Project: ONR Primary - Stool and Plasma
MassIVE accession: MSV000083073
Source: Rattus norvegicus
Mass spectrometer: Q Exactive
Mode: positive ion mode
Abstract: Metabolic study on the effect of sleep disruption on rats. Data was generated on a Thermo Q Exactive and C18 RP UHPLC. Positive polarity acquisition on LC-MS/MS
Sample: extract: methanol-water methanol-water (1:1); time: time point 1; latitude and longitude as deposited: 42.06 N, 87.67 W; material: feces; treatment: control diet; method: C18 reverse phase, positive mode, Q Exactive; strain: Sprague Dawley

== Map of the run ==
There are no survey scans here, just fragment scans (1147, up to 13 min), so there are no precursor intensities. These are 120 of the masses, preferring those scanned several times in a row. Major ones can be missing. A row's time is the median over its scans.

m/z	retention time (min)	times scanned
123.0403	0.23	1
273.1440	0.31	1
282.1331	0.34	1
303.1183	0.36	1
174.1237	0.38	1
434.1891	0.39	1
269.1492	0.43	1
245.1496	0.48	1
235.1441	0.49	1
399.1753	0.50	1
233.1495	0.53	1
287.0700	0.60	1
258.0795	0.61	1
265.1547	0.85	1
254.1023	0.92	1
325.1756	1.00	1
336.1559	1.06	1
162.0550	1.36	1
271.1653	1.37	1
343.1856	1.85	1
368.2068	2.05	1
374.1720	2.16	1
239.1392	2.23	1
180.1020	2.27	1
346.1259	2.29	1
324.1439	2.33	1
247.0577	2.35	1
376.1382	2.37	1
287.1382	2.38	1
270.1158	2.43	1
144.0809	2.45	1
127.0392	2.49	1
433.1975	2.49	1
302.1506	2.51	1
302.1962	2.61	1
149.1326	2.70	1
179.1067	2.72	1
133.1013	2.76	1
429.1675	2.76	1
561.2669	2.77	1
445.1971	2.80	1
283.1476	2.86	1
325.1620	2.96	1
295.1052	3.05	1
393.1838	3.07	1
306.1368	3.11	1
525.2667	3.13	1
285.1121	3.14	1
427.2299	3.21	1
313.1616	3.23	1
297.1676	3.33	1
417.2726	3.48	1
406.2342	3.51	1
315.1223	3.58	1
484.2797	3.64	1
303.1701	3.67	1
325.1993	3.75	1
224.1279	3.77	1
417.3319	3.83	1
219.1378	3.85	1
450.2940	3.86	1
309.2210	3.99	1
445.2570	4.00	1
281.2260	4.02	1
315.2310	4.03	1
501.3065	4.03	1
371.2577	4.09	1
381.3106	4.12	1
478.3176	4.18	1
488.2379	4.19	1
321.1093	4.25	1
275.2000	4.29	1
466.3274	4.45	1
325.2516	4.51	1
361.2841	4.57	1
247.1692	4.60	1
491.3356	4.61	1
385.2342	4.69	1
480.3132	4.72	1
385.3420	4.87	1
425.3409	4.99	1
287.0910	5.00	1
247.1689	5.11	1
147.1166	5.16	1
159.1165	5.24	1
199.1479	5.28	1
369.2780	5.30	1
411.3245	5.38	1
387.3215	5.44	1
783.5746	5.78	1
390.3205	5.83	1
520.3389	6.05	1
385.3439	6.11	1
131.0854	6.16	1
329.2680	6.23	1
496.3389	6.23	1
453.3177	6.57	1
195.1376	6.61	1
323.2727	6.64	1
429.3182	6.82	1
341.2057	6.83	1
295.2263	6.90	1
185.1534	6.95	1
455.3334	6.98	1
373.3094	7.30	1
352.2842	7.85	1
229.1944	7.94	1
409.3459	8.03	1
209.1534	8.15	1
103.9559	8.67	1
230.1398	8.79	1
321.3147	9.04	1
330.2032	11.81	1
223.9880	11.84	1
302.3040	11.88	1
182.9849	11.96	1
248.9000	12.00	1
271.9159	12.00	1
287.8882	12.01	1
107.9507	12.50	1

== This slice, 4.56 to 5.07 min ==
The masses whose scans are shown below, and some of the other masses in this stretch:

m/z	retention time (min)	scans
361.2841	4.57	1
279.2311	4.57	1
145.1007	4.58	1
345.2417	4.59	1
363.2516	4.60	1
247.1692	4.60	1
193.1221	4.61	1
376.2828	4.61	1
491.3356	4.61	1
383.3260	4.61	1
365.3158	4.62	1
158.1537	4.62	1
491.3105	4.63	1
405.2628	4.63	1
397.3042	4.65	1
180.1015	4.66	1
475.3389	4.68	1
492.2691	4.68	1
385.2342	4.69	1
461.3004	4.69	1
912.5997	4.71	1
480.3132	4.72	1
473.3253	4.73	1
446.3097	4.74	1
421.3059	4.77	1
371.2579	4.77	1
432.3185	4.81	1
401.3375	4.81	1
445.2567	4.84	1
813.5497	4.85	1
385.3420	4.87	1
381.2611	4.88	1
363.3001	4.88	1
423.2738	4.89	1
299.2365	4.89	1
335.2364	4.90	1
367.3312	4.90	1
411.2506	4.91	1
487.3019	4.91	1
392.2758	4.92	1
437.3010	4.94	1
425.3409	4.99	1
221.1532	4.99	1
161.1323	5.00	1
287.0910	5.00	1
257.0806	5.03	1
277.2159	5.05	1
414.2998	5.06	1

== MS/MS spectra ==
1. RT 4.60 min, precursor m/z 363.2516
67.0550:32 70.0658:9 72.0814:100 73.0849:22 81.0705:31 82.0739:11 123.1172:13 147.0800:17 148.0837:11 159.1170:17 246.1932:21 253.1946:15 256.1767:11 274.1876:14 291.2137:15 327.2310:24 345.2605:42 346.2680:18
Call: Assigned ions: 253.1946 C19H25+, 159.1170 C12H15+, 147.0800 C10H11O+, 123.1172 C9H15+, 81.0705 C6H9+, 67.0550 C5H7+. Tentative composition C22H35O4+. Some main peaks are unassigned, so the spectrum may be mixed.

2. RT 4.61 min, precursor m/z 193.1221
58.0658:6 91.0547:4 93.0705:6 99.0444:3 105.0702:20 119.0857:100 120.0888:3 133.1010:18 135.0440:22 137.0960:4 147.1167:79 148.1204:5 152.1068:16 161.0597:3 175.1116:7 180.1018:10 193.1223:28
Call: Assigned product ions: 147.1167 C11H15+, 119.0857 C9H11+. Ion C12H17O2+, likely [M+H]+ of C12H16O2; structure open. Estimated probability 0.89.

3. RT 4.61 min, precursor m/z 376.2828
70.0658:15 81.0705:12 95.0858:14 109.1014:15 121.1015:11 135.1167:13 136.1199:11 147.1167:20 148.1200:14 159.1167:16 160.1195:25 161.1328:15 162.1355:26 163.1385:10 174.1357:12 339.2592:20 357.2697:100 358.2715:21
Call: Peaks explained: 159.1167 C12H15+, 147.1167 C11H15+. Tentative composition C23H38NO3+.

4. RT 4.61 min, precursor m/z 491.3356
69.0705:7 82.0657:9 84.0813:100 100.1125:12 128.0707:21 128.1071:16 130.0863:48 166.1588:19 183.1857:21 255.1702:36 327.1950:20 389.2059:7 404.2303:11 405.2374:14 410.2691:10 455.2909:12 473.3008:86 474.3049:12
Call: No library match. Formula: undetermined. Low-mass fragments fit 166.1588 C11H20N+, 130.0863 C6H12NO2+, 128.1071 C7H14NO+, 128.0707 C6H10NO2+, 84.0813 C5H10N+. Commonly read as 84.0813 (lysine or pipecolate immonium), though other structures fit.

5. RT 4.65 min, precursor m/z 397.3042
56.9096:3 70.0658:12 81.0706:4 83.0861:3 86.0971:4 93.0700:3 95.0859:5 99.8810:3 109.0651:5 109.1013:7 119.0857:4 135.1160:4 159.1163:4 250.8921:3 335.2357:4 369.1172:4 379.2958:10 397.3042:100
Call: Tentative composition C22H41N2O4+. This scan alone may not settle the call. Estimated probability 0.85.

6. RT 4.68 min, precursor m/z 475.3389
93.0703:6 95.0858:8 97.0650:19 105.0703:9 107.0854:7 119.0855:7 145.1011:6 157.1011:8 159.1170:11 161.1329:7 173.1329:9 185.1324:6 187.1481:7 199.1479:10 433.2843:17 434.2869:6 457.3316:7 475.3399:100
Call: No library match. Formula: undetermined. Low-mass fragments fit 173.1329 C13H17+, 159.1170 C12H15+, 105.0703 C8H9+, 97.0650 C6H9O+, 95.0858 C7H11+.

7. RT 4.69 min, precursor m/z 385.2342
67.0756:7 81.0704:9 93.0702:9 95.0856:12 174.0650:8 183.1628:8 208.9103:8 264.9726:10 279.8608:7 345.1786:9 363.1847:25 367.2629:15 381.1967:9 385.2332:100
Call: Tentative composition C22H34NaO4+. This scan alone may not settle the call.

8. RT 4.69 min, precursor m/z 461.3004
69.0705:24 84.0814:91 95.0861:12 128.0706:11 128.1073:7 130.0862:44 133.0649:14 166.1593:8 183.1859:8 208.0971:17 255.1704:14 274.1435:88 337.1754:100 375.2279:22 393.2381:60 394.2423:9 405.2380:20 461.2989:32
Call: Fragment formulas: 393.2381 C21H33N2O5+, 337.1754 C17H25N2O5+, 274.1435 C16H20NO3+, 130.0862 C6H12NO2+, 84.0814 C5H10N+, 69.0705 C5H9+. Ion C26H41N2O5+, likely [M+H]+ of C26H40N2O5; structure open. Estimated probability 0.88.

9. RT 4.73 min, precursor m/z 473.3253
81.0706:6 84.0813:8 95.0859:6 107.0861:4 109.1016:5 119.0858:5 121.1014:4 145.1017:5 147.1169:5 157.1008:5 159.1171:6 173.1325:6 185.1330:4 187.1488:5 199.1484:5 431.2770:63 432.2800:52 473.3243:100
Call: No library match. Formula: undetermined. Low-mass fragments fit 173.1325 C13H17+, 159.1171 C12H15+, 145.1017 C11H13+, 95.0859 C7H11+, 84.0813 C5H10N+.

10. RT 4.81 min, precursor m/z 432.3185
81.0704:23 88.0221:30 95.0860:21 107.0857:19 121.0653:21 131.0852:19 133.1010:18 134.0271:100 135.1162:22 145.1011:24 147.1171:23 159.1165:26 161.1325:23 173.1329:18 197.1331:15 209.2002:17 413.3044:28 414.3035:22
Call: Tentative composition C27H43O4+. What was isolated is the M+1 isotope of that ion. Estimated probability 0.80.

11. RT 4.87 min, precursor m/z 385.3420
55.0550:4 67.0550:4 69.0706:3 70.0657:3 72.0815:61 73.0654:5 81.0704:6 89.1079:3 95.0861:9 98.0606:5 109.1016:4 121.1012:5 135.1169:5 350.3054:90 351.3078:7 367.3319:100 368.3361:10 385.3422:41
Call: Peaks explained: 367.3319 C22H43N2O2+, 350.3054 C22H40NO2+, 72.0815 C4H10N+. Ion C22H45N2O3+, likely [M+H]+ of C22H44N2O3; structure open. Estimated probability 0.98.

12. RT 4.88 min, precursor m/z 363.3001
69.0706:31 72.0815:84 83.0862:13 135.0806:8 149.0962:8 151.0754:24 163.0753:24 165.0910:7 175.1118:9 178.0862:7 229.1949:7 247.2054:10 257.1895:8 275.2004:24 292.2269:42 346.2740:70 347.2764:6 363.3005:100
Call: Assigned product ions: 346.2740 C22H36NO2+, 72.0815 C4H10N+. Ion C22H39N2O2+, likely [M+H]+ of C22H38N2O2; structure open. Estimated probability 0.81.

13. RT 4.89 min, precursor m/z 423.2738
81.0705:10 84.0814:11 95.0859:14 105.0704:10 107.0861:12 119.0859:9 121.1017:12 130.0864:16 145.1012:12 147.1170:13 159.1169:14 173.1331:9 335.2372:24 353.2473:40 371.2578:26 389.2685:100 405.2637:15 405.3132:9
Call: Assigned product ions: 405.2637 C24H37O5+, 159.1169 C12H15+, 147.1170 C11H15+, 145.1012 C11H13+, 121.1017 C9H13+, 95.0859 C7H11+. The ion is best explained as C24H39O6+.

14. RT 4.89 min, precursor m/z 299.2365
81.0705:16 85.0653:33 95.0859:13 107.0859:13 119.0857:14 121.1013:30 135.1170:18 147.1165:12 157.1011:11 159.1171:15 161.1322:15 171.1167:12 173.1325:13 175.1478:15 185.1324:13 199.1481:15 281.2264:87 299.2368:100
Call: Fragments: 281.2264 C21H29+, 85.0653 C5H9O+. Ion formula C21H31O+; adduct and structure open. Estimated probability 1.00. Class: Steroids and steroid derivatives.
Candidates, with the chance of each:
- 5beta-pregnan-3,20-dione, CC(=O)C1CCC2C3CCC4CC(=O)CCC4(C)C3CCC12C as [M+H-H2O]+ 12%
- C=CC1CCC2(C)C(=CCC3C4CCC(=O)C4(C)CCC32)C1 as [M+H]+ 8%
- none of these 80%

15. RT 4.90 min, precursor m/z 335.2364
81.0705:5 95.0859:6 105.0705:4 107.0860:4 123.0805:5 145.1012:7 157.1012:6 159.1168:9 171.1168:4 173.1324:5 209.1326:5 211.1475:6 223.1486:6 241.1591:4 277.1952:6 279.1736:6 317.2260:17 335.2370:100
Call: Assigned ions: 317.2260 C24H29+, 159.1168 C12H15+, 157.1012 C12H13+, 145.1012 C11H13+. Ion formula C24H31O+; adduct and structure open. May be an in-source fragment. Estimated probability 0.98.

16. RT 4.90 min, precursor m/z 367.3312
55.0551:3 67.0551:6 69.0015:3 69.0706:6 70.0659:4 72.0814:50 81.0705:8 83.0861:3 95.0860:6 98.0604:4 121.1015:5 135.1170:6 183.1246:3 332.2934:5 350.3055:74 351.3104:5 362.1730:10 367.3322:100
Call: Appears at about the same time as scan 11, and together they fit one molecule, C22H44N2O3, as [M+H]+ there and [M+H-H2O]+ here. Without that clue: Tentatively the lipid FA 18:2;O amide of putrescine (C22H42N2O2, [M+H]+). Estimated probability 0.70.

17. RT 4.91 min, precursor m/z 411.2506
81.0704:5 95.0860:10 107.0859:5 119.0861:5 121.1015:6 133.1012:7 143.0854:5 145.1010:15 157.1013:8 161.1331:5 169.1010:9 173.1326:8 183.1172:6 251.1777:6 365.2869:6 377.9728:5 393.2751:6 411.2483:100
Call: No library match. Ranked ion formulas (unconfirmed): C19H40O7P+, score 0.19. Low-mass fragments fit 173.1326 C13H17+, 169.1010 C13H13+, 157.1013 C12H13+, 145.1010 C11H13+, 95.0860 C7H11+.

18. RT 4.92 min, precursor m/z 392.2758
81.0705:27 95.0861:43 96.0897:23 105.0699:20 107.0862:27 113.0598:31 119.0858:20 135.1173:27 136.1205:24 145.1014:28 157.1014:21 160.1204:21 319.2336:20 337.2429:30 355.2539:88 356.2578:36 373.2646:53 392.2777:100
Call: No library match. Formula: undetermined. Low-mass fragments fit 145.1014 C11H13+, 135.1173 C10H15+, 113.0598 C6H9O2+, 107.0862 C8H11+, 95.0861 C7H11+.

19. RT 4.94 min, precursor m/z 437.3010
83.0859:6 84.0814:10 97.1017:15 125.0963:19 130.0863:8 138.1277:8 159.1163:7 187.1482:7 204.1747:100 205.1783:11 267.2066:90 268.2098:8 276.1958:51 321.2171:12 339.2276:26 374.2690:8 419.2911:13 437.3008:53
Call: Fragment formulas: 339.2276 C18H31N2O4+, 276.1958 C17H26NO2+, 267.2066 C15H27N2O2+, 204.1747 C14H22N+. Tentative composition C24H41N2O5+. Estimated probability 0.64.

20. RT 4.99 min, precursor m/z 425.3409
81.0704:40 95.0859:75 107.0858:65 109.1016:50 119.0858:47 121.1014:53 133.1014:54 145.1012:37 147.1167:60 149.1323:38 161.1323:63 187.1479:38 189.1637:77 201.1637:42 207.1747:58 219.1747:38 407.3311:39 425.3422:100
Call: Fragment formulas: 189.1637 C14H21+, 95.0859 C7H11+. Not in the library, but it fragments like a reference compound (CC(=CCCC(C)C1CCC2(C)C3=CCC4C(C)(C)C(=O)CCC4(C)C3CCC12C)C(=O)O) offset by -30.0106 = -CH2O. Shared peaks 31, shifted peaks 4. Likely C29H44O2, observed as [M+H]+. The formula is firmer than the structure.

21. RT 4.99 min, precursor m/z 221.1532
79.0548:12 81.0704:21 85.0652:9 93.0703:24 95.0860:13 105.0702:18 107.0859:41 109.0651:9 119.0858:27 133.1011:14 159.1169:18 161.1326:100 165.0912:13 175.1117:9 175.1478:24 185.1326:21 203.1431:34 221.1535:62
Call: Peaks explained: 203.1431 C14H19O+, 175.1478 C13H19+, 161.1326 C12H17+, 119.0858 C9H11+, 107.0859 C8H11+, 93.0703 C7H9+. Ion C14H21O2+, likely [M+H]+ of C14H20O2; structure open. Estimated probability 0.86.

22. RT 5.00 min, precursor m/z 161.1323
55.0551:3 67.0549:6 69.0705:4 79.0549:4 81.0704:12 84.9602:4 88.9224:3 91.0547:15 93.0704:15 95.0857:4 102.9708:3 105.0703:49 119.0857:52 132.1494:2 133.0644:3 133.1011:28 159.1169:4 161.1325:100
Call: Peaks explained: 133.1011 C10H13+, 119.0857 C9H11+, 105.0703 C8H9+. Ion formula C12H17+; adduct and structure open. Estimated probability 0.99.

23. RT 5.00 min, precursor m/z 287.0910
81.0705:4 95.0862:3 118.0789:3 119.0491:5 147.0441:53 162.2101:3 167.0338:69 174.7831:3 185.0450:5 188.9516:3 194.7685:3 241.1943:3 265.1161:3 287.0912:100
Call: Assigned product ions: 185.0450 C8H9O5+, 167.0338 C8H7O4+, 147.0441 C9H7O2+, 119.0491 C8H7O+, 81.0705 C6H9+. Likely Sakuranetin, COc1cc(O)c2c(c1)OC(c1ccc(O)cc1)CC2=O (C16H14O5, [M+H]+). Estimated probability 0.72. Class: Flavonoids.
Candidates for C16H14O5 [M+H]+, with the chance of each:
- Sakuranetin, COc1cc(O)c2c(c1)OC(c1ccc(O)cc1)CC2=O 72%
- none of these 28%

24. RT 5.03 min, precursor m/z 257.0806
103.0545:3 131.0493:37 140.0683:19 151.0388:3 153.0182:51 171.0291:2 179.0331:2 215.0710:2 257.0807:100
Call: Peaks explained: 215.0710 C13H11O3+, 153.0182 C7H5O4+, 151.0388 C8H7O3+, 131.0493 C9H7O+, 103.0545 C8H7+. Neutral formula C15H12O4 ([M+H]+); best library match Pinocembrin, SMILES O=C1CC(c2ccccc2)Oc2cc(O)cc(O)c21. Class: Phenylpropanoids and polyketides / Flavonoids.

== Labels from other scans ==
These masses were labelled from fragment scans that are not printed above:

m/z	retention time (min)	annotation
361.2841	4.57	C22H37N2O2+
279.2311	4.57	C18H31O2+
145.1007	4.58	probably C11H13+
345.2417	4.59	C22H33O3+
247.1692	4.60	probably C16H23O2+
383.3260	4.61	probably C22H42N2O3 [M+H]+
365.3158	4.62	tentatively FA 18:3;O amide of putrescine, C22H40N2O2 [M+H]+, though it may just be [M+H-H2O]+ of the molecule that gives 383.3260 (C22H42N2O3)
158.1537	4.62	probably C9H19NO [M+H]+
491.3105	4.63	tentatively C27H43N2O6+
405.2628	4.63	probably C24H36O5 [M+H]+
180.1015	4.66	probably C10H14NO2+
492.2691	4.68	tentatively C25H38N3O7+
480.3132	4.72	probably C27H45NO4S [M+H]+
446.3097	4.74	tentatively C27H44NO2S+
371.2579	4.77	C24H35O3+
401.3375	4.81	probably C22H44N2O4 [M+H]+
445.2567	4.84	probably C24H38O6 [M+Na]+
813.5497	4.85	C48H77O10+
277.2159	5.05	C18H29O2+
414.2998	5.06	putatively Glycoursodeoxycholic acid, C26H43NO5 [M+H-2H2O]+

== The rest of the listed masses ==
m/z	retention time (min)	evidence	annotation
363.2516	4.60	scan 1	tentatively C22H35O4+ (the spectrum may be mixed)
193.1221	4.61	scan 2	probably C12H16O2 [M+H]+
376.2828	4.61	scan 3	tentatively C23H38NO3+
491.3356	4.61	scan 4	not assigned
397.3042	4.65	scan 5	tentatively C22H41N2O4+
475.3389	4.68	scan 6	not assigned
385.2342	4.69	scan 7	tentatively C22H34NaO4+
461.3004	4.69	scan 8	probably C26H40N2O5 [M+H]+
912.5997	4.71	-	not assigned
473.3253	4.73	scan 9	not assigned
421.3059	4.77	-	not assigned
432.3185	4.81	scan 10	perhaps an isotope peak of C27H43O4+
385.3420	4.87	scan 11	probably C22H44N2O3 [M+H]+
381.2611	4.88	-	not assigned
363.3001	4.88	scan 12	probably C22H38N2O2 [M+H]+
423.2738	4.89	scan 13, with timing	probably [M+H]+ of the molecule that gives 445.2567 (C24H38O6)
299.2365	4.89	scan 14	C21H31O+
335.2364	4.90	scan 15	C24H31O+
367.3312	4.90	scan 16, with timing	tentatively FA 18:2;O amide of putrescine, C22H42N2O2 [M+H]+, though it may just be [M+H-H2O]+ of the molecule that gives 385.3420 (C22H44N2O3)
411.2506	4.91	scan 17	not assigned
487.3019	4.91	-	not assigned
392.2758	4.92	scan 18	not assigned
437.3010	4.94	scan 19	tentatively C24H41N2O5+
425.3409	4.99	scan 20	probably C29H44O2 [M+H]+
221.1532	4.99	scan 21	probably C14H20O2 [M+H]+
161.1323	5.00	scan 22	C12H17+
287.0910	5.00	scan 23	likely Sakuranetin, C16H14O5 [M+H]+
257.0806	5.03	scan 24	putatively Pinocembrin, C15H12O4 [M+H]+

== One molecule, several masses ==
- At 4.84 min, 2 masses probably come from one molecule, C24H38O6: 445.2567 [M+Na]+ and 423.2738 [M+H]+.